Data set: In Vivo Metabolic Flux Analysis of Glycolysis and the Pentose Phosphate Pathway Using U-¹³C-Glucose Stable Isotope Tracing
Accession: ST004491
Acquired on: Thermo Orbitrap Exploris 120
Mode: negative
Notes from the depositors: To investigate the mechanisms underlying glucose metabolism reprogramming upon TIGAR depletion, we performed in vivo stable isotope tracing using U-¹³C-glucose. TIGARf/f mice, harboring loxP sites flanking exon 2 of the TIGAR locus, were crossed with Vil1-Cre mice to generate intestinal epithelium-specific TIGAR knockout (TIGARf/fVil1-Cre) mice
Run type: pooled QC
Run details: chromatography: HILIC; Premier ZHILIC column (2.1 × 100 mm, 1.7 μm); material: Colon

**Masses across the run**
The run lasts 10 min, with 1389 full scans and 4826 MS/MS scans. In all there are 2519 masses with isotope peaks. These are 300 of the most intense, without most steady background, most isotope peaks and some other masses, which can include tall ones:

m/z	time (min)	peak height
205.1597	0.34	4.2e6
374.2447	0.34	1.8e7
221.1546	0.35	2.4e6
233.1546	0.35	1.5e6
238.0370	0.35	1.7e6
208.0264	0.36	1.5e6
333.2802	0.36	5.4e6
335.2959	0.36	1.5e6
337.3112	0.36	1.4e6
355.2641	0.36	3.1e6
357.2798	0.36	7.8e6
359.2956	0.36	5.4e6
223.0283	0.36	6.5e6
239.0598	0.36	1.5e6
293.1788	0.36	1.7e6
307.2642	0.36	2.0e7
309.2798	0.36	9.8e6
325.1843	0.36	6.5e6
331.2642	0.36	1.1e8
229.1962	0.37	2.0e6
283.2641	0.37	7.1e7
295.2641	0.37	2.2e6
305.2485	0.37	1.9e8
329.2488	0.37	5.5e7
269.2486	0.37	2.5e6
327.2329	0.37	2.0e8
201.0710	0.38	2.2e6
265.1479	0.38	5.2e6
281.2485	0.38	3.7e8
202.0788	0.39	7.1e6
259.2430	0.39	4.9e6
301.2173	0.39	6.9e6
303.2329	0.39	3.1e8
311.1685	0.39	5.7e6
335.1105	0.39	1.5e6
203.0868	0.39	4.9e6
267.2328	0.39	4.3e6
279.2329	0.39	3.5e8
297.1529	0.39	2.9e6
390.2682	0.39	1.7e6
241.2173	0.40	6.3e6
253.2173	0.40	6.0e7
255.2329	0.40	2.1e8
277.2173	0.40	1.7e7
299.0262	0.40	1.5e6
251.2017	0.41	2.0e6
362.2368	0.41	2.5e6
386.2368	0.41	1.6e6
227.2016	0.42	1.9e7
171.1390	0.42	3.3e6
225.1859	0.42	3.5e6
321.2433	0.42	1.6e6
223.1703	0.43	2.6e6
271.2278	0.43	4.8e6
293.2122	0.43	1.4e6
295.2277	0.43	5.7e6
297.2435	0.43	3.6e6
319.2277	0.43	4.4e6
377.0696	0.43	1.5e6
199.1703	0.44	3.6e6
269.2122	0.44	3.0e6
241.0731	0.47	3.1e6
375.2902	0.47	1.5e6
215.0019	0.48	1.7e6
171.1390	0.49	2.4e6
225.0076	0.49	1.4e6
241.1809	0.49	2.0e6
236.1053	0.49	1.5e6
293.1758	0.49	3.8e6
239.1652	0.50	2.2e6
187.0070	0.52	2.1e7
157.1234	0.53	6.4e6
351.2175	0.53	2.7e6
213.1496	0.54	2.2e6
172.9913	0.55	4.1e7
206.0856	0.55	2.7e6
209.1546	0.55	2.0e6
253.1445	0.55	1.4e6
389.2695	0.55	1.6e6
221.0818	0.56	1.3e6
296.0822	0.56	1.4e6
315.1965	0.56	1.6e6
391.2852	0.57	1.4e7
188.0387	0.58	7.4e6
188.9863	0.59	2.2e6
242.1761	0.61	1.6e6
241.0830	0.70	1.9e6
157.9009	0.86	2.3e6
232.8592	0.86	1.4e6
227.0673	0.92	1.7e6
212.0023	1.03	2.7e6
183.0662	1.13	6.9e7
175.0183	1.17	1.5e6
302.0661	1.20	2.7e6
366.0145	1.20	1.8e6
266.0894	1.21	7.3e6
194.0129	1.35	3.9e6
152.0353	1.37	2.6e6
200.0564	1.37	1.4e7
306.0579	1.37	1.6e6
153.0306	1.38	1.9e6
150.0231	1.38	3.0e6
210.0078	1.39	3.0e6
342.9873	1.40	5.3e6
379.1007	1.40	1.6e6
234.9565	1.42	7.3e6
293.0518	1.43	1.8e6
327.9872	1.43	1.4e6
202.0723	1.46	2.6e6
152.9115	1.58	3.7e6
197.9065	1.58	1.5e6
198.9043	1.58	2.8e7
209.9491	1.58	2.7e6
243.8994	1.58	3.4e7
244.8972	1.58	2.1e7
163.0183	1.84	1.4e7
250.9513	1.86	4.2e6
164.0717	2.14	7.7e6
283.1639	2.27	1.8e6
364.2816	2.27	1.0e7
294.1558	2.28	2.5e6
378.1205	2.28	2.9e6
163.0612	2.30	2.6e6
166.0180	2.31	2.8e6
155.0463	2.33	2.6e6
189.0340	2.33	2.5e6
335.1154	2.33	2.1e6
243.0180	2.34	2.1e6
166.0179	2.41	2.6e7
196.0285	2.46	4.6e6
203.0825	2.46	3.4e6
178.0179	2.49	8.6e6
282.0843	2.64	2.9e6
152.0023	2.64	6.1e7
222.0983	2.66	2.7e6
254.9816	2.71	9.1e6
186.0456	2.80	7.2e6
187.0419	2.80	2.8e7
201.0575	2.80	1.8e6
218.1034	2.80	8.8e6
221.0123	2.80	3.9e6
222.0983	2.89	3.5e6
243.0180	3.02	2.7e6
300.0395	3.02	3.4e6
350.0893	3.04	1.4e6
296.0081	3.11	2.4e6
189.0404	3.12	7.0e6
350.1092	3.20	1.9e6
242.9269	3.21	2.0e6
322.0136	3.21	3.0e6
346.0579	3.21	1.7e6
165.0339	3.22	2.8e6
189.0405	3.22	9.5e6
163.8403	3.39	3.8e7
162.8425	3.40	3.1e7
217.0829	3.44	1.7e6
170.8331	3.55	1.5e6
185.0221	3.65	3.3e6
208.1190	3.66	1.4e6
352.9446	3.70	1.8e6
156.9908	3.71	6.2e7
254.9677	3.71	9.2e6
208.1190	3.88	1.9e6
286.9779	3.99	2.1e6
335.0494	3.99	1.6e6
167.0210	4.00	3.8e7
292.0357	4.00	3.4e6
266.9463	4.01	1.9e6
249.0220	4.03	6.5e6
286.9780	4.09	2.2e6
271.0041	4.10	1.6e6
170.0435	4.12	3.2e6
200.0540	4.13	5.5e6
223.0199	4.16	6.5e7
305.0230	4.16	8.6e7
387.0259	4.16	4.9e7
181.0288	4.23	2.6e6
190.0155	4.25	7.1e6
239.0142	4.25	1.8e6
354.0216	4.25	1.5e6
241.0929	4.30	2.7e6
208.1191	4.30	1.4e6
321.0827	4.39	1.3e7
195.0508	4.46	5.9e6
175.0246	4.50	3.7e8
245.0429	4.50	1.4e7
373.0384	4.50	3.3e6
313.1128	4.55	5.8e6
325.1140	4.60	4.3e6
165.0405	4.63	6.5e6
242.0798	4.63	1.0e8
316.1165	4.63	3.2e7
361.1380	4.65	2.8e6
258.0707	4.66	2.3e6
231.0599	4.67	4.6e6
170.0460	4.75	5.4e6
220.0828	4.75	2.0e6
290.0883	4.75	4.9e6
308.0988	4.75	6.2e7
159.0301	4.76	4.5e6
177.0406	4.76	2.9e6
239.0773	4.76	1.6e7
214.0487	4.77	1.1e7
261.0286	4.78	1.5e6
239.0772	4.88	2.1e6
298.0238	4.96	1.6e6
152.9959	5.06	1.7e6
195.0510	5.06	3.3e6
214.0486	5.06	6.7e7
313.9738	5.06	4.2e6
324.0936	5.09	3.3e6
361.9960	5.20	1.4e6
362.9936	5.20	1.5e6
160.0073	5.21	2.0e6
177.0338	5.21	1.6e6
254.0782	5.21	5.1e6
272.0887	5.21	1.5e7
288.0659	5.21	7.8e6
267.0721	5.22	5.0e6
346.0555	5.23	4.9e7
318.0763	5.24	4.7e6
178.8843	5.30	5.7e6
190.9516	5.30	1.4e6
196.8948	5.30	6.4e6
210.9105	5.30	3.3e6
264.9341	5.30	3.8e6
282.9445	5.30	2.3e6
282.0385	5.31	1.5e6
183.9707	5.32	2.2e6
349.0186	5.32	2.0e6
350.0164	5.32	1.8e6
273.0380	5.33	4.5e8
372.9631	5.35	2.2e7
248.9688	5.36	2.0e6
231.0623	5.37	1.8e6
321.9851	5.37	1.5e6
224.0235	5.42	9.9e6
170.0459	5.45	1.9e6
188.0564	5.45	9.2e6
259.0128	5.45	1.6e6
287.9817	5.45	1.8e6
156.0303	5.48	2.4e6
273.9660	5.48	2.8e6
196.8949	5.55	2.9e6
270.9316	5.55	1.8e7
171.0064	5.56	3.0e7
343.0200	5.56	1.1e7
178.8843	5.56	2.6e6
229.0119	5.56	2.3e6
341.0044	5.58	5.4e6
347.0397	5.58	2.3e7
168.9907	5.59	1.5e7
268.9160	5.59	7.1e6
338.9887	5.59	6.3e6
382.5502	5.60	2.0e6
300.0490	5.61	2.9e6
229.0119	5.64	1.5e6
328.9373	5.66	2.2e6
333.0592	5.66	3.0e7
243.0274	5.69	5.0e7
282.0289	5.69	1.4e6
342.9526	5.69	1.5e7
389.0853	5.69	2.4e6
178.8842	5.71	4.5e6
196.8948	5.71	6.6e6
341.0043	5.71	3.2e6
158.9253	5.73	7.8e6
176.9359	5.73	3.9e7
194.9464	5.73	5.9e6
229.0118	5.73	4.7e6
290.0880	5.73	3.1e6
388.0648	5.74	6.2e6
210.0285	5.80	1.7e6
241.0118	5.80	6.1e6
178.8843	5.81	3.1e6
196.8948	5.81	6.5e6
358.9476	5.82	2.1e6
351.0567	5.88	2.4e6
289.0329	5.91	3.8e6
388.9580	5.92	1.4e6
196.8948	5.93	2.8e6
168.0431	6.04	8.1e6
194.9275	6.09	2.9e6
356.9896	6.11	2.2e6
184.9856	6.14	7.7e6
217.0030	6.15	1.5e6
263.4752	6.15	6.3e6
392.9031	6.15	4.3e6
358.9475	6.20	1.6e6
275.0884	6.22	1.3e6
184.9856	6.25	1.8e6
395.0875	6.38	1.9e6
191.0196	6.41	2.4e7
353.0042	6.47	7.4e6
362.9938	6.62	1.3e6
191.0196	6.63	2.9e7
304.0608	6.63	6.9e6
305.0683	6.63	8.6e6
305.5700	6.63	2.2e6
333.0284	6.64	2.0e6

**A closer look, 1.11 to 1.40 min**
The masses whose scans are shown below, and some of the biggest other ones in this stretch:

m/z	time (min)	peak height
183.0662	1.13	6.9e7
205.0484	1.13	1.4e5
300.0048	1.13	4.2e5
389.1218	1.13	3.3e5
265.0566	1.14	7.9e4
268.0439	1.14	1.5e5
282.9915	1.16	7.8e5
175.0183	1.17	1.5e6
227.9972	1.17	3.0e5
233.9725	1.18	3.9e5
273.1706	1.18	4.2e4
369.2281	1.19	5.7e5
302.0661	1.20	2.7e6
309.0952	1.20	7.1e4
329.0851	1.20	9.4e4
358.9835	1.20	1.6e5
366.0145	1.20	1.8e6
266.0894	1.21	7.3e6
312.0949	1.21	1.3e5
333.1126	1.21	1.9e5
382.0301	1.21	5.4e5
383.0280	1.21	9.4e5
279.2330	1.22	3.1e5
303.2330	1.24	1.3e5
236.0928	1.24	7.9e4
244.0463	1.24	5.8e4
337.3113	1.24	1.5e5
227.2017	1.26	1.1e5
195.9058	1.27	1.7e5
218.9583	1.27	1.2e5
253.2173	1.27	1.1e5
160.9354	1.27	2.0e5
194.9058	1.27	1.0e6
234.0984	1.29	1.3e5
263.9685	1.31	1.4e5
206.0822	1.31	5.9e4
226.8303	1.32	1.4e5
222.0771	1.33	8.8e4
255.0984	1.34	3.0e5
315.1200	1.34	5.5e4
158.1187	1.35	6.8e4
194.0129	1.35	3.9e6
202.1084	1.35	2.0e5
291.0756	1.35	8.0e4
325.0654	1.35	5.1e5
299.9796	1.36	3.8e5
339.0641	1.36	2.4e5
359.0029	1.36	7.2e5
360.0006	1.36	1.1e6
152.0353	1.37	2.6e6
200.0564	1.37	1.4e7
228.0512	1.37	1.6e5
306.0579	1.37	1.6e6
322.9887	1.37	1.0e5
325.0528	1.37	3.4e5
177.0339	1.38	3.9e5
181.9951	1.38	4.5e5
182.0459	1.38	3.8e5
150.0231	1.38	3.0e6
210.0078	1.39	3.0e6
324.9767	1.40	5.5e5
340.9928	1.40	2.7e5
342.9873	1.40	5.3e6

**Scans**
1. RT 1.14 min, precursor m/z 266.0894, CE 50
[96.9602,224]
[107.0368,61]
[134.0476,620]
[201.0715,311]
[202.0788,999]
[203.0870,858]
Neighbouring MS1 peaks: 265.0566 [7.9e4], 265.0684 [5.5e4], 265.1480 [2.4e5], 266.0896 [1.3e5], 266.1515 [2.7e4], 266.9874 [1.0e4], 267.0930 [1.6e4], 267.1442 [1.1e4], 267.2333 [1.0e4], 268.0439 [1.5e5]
Ion formula probably C10H12N5O4-. Much of the strong signal is not assigned to this ion.

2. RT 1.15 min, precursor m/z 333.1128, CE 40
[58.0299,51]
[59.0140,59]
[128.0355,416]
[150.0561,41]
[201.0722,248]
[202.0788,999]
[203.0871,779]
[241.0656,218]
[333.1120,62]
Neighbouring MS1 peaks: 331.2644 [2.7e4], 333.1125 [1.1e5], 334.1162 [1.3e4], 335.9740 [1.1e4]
Small ions: 128.0355 C5H6NO3-, 59.0140 C2H3O2-, 58.0299 C2H4NO-.

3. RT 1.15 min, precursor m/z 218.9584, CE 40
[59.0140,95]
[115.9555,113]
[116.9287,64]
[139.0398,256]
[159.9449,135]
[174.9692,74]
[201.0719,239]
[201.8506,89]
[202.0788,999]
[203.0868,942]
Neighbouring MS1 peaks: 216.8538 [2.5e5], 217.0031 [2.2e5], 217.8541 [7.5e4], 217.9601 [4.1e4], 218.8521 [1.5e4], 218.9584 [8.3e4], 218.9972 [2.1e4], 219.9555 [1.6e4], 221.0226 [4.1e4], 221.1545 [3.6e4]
Not annotated.

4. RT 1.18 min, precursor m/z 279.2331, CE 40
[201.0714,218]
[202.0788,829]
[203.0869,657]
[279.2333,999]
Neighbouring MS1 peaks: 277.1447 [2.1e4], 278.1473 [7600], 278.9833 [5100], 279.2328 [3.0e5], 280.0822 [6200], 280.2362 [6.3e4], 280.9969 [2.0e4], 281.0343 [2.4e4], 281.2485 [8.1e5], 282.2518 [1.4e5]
Ion formula probably C18H31O2-. Much of the strong signal is not assigned to this ion.

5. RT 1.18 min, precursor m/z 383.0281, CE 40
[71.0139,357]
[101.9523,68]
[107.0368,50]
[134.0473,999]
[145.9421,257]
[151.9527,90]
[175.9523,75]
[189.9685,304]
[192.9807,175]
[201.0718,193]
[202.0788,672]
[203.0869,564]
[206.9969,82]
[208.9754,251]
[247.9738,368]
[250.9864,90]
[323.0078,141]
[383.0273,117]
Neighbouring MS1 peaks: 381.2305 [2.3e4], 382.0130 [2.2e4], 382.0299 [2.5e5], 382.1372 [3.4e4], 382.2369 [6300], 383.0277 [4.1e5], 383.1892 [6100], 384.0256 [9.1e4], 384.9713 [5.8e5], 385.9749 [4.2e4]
Losses from the precursor: C2H4O2 to 323.0078. Small ions: 134.0473 C5H4N5-, 71.0139 C3H3O2-.

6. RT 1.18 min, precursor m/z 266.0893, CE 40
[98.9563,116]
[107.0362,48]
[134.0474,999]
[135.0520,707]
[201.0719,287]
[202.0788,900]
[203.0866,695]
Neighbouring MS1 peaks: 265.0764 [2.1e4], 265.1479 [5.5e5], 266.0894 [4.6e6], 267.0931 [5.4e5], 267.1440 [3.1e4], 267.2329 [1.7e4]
[M-H]- of C10H13N5O4; best candidate, uncertain: Adenosine, Nc1ncnc2c1ncn2C1OC(CO)C(O)C1O. Much of the strong signal is not assigned to this ion.

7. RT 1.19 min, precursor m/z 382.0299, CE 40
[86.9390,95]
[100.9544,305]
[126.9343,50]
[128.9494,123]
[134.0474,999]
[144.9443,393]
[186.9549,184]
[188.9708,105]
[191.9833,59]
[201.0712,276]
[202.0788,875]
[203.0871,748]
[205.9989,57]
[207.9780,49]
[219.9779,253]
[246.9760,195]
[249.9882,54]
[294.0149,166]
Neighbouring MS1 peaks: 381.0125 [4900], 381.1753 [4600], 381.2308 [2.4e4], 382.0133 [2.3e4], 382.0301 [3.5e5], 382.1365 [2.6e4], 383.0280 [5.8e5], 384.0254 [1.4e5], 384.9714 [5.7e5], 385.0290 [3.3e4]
Likely copper adduct ion: CuC11H20O9Na-. Estimated probability 0.60.

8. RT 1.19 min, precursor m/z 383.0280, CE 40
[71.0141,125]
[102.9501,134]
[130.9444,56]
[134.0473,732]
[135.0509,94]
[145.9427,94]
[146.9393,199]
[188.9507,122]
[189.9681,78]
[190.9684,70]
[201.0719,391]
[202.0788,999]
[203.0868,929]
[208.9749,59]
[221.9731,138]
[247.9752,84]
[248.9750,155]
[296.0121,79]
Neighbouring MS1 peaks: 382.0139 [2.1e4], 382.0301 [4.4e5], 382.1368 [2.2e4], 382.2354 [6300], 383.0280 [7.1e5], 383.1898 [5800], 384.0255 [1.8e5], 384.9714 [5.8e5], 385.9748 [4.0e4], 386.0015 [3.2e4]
Small ions: 134.0473 C5H4N5-, 71.0141 C3H3O2-.

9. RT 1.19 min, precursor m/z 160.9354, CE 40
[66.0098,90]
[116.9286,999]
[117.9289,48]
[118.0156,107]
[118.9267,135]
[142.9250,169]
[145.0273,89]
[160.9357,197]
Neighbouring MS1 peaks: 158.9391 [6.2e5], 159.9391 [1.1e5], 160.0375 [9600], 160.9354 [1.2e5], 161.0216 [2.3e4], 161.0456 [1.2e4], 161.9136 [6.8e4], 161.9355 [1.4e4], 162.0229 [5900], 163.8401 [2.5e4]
Reads as inorganic or metal-containing ion. Estimated probability 0.80.

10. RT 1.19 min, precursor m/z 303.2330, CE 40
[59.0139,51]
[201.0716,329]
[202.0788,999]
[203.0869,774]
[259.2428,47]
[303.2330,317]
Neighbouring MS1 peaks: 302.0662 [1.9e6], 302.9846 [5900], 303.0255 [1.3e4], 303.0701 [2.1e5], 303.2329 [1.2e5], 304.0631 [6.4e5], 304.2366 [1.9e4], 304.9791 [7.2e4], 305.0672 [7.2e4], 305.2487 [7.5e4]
Ion formula probably C20H31O2-. Much of the strong signal is not assigned to this ion. The spectrum may be mixed.

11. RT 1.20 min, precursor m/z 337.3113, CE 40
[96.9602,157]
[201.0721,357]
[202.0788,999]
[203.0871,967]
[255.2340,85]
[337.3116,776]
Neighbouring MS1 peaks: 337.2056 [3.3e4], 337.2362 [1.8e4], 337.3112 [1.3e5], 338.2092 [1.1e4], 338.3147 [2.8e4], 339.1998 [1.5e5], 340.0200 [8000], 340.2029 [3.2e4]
The ion is C22H41O2-. Much of the strong signal is not assigned to this ion.

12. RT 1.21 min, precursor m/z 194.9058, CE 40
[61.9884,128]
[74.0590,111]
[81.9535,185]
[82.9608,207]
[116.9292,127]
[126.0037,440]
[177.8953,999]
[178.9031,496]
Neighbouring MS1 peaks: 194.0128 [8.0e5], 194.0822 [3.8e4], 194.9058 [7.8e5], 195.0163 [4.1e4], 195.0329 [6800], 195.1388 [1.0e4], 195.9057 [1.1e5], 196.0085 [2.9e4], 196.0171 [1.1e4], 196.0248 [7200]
Reads as inorganic or metal-containing ion. Estimated probability 0.65.

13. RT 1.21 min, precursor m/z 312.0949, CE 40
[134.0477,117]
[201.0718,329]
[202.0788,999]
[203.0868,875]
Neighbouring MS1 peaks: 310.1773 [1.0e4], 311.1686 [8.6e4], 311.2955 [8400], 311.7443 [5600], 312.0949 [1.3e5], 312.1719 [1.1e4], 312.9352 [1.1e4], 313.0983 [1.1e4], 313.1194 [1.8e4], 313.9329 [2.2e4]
Elutes with scan 6, and the two masses fit one molecule, C10H13N5O4, as [M-H]- there and [M+HCOO]- here. Without that clue: Small ions: 134.0477 C5H4N5-. Tentative formulas, best first: C17H12F2N3O-, score 0.27.

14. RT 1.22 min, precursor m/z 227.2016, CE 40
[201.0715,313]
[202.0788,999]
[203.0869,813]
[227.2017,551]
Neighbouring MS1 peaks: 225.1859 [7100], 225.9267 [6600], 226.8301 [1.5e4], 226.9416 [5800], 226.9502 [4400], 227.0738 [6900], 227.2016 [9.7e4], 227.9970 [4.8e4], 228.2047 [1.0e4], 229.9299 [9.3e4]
The ion is C14H27O2-. Much of the strong signal is not assigned to this ion.

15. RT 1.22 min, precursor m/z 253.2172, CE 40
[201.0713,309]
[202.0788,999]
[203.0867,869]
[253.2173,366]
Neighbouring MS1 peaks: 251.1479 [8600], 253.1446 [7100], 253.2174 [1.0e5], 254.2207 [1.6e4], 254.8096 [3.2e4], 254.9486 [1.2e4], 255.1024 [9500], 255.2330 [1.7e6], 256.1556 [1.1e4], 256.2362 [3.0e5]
Ion C16H29O2-, likely [M-H]- of C16H30O2; structure open. Much of the strong signal is not assigned to this ion.

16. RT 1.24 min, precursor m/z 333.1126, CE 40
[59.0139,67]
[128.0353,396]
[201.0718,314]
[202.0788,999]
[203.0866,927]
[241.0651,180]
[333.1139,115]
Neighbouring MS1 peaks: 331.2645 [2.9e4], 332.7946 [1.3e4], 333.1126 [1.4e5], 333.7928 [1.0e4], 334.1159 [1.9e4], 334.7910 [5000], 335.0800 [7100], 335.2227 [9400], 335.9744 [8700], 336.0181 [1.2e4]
Tentative formulas, best first: C13H21N2O6S-, score 0.75. If right, neutral C13H22N2O6S, [M-H]-. Under C13H21N2O6S-: fragments: 241.0651 C10H13N2O3S-, 128.0353 C5H6NO3-, 59.0139 C2H3O2-.

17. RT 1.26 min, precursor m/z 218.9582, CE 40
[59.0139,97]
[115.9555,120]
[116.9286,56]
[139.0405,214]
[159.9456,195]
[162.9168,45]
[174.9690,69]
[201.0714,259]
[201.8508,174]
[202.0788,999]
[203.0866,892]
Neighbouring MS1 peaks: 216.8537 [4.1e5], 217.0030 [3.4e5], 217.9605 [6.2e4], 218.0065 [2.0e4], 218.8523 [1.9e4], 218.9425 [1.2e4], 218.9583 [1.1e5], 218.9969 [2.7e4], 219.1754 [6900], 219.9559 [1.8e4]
Not annotated.

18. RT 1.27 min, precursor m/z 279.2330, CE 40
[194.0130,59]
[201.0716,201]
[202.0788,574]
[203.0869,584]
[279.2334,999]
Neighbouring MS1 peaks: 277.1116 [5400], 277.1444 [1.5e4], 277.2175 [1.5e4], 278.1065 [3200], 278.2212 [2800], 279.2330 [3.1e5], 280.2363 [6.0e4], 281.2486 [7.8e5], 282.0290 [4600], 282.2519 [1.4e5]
Ion formula probably C18H31O2-. Much of the strong signal is not assigned to this ion.

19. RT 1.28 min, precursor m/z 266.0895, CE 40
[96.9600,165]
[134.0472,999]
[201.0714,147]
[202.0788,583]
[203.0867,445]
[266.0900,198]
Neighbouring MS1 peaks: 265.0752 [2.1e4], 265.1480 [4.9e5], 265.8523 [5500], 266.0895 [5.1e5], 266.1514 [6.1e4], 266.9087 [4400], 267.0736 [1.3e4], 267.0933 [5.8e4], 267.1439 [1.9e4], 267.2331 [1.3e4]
[M-H]- of C10H13N5O4; best candidate, uncertain: Adenosine, Nc1ncnc2c1ncn2C1OC(CO)C(O)C1O.

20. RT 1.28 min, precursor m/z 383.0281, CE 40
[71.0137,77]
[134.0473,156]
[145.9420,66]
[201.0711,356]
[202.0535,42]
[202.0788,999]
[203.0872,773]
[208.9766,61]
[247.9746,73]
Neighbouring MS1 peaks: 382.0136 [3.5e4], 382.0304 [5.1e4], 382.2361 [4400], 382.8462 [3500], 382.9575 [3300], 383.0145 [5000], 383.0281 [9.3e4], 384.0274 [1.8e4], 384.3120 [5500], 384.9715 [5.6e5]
Small ions: 134.0473 C5H4N5-, 71.0137 C3H3O2-.

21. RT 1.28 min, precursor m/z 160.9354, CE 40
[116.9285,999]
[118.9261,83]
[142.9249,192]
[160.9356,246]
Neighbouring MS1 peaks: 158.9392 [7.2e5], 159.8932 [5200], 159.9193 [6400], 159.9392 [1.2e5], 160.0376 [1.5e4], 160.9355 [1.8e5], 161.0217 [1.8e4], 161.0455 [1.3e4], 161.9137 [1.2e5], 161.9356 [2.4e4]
Reads as inorganic or metal-containing ion. Estimated probability 0.80.

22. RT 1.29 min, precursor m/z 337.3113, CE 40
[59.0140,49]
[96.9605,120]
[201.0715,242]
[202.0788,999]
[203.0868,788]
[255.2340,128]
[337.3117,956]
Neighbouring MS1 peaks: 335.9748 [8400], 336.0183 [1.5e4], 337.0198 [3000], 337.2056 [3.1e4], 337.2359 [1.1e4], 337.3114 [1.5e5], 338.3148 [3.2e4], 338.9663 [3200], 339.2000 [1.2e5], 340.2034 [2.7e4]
The ion is C22H41O2-. Much of the strong signal is not assigned to this ion.

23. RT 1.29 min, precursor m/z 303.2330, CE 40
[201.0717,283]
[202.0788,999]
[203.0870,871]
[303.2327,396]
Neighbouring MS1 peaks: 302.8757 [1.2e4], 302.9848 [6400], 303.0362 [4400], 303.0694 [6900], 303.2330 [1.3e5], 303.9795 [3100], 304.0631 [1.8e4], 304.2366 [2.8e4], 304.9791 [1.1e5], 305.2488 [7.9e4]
Ion formula probably C20H31O2-. Much of the strong signal is not assigned to this ion.

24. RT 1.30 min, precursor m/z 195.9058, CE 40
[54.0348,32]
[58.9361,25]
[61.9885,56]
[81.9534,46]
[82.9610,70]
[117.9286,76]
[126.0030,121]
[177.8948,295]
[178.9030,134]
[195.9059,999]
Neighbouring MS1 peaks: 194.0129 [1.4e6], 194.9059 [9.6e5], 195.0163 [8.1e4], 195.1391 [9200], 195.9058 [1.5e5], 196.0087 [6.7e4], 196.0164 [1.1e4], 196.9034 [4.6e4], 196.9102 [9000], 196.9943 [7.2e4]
Reads as inorganic or metal-containing ion. Estimated probability 0.80.

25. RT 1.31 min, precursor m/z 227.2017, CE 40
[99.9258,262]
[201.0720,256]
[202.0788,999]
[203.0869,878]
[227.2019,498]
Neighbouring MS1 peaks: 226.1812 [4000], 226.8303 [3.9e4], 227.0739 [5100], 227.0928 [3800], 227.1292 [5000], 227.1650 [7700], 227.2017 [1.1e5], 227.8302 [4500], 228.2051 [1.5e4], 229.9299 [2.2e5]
The ion is C14H27O2-. Much of the strong signal is not assigned to this ion.

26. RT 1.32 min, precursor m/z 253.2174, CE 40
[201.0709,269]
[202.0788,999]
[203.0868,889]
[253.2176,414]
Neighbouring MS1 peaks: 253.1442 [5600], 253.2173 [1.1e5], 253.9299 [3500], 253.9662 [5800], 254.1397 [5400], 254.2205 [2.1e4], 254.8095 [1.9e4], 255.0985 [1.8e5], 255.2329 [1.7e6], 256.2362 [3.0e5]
Ion C16H29O2-, likely [M-H]- of C16H30O2; structure open. Much of the strong signal is not assigned to this ion.

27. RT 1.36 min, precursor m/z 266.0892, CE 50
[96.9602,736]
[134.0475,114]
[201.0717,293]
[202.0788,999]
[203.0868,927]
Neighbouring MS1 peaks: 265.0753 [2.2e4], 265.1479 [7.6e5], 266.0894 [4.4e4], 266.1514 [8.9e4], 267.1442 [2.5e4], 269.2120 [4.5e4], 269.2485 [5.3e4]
Ion formula probably C10H12N5O4-. Much of the strong signal is not assigned to this ion. The spectrum may be mixed.

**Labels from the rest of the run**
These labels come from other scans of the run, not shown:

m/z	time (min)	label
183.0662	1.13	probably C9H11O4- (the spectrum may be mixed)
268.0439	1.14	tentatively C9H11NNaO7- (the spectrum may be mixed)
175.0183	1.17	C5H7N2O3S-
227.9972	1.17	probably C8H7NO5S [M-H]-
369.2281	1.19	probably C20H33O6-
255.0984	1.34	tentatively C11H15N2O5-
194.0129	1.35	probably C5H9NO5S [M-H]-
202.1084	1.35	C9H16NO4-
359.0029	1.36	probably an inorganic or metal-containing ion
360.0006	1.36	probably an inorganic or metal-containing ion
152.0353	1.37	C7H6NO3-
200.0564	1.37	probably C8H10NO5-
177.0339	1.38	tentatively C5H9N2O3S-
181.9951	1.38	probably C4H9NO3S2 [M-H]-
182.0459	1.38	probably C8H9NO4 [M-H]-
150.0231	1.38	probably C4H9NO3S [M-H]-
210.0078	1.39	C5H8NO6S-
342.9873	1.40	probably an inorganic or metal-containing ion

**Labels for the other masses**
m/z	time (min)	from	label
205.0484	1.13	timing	probably [M+Na-2H]- of the molecule that gives 183.0662 (C9H12O4)
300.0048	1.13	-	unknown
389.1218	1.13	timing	probably [2M+Na-2H]- of the molecule that gives 183.0662 (C9H12O4)
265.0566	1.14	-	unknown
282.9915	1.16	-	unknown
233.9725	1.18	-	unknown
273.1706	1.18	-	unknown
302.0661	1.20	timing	probably [M+Cl]- of the molecule that gives 266.0894 (tentatively Adenosine)
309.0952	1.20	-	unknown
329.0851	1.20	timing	probably [M+NO3]- of the molecule that gives 266.0894 (tentatively Adenosine)
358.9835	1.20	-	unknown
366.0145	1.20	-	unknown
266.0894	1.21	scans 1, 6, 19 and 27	tentatively Adenosine, C10H13N5O4 [M-H]- (the spectrum may be mixed)
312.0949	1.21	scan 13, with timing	probably [M+HCOO]- of the molecule that gives 266.0894 (tentatively Adenosine)
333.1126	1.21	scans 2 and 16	unknown
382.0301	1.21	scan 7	probably a copper adduct ion
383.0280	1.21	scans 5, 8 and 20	unknown
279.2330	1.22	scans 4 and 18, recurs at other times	tentatively C18H31O2- (the spectrum may be mixed) (perhaps background, or a peak's tail)
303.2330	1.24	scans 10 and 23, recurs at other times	tentatively C20H31O2- (the spectrum may be mixed) (perhaps background, or a peak's tail)
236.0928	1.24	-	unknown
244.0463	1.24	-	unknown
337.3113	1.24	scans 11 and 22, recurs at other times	probably C22H41O2- (the spectrum may be mixed) (perhaps background, or a peak's tail)
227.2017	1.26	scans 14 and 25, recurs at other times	probably C14H27O2- (the spectrum may be mixed) (perhaps background, or a peak's tail)
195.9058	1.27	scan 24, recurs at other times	probably an inorganic or metal-containing ion (perhaps background, or a peak's tail)
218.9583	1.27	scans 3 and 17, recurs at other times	unknown (perhaps background, or a peak's tail)
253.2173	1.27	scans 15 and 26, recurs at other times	probably C16H30O2 [M-H]- (the spectrum may be mixed) (perhaps background, or a peak's tail)
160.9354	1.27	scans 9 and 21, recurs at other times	probably an inorganic or metal-containing ion (perhaps background, or a peak's tail)
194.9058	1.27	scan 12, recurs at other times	probably an inorganic or metal-containing ion (perhaps background, or a peak's tail)
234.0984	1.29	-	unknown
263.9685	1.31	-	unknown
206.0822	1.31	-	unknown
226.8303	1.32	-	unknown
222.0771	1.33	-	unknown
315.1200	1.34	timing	probably [M+CH3COO]- of the molecule that gives 255.0984 (tentatively C11H16N2O5)
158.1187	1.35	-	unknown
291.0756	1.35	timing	probably [M+Cl]- of the molecule that gives 255.0984 (tentatively C11H16N2O5)
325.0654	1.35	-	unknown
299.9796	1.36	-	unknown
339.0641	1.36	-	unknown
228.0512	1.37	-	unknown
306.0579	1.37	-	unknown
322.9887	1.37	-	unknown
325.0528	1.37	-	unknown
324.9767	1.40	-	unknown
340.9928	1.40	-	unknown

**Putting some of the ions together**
- At 1.13 min, 3 masses probably come from one molecule, C9H12O4: 183.0662 [M-H]-, 205.0484 [M+Na-2H]- and 389.1218 [2M+Na-2H]-.
- At 1.21 min, 4 masses probably come from one molecule, tentatively Adenosine (C10H13N5O4): 266.0894 [M-H]-, 312.0949 [M+HCOO]-, 302.0661 [M+Cl]- and 329.0851 [M+NO3]-.
- At 1.34 min, 3 masses probably come from one molecule, C11H16N2O5: 255.0984 [M-H]-, 315.1200 [M+CH3COO]- and 291.0756 [M+Cl]-.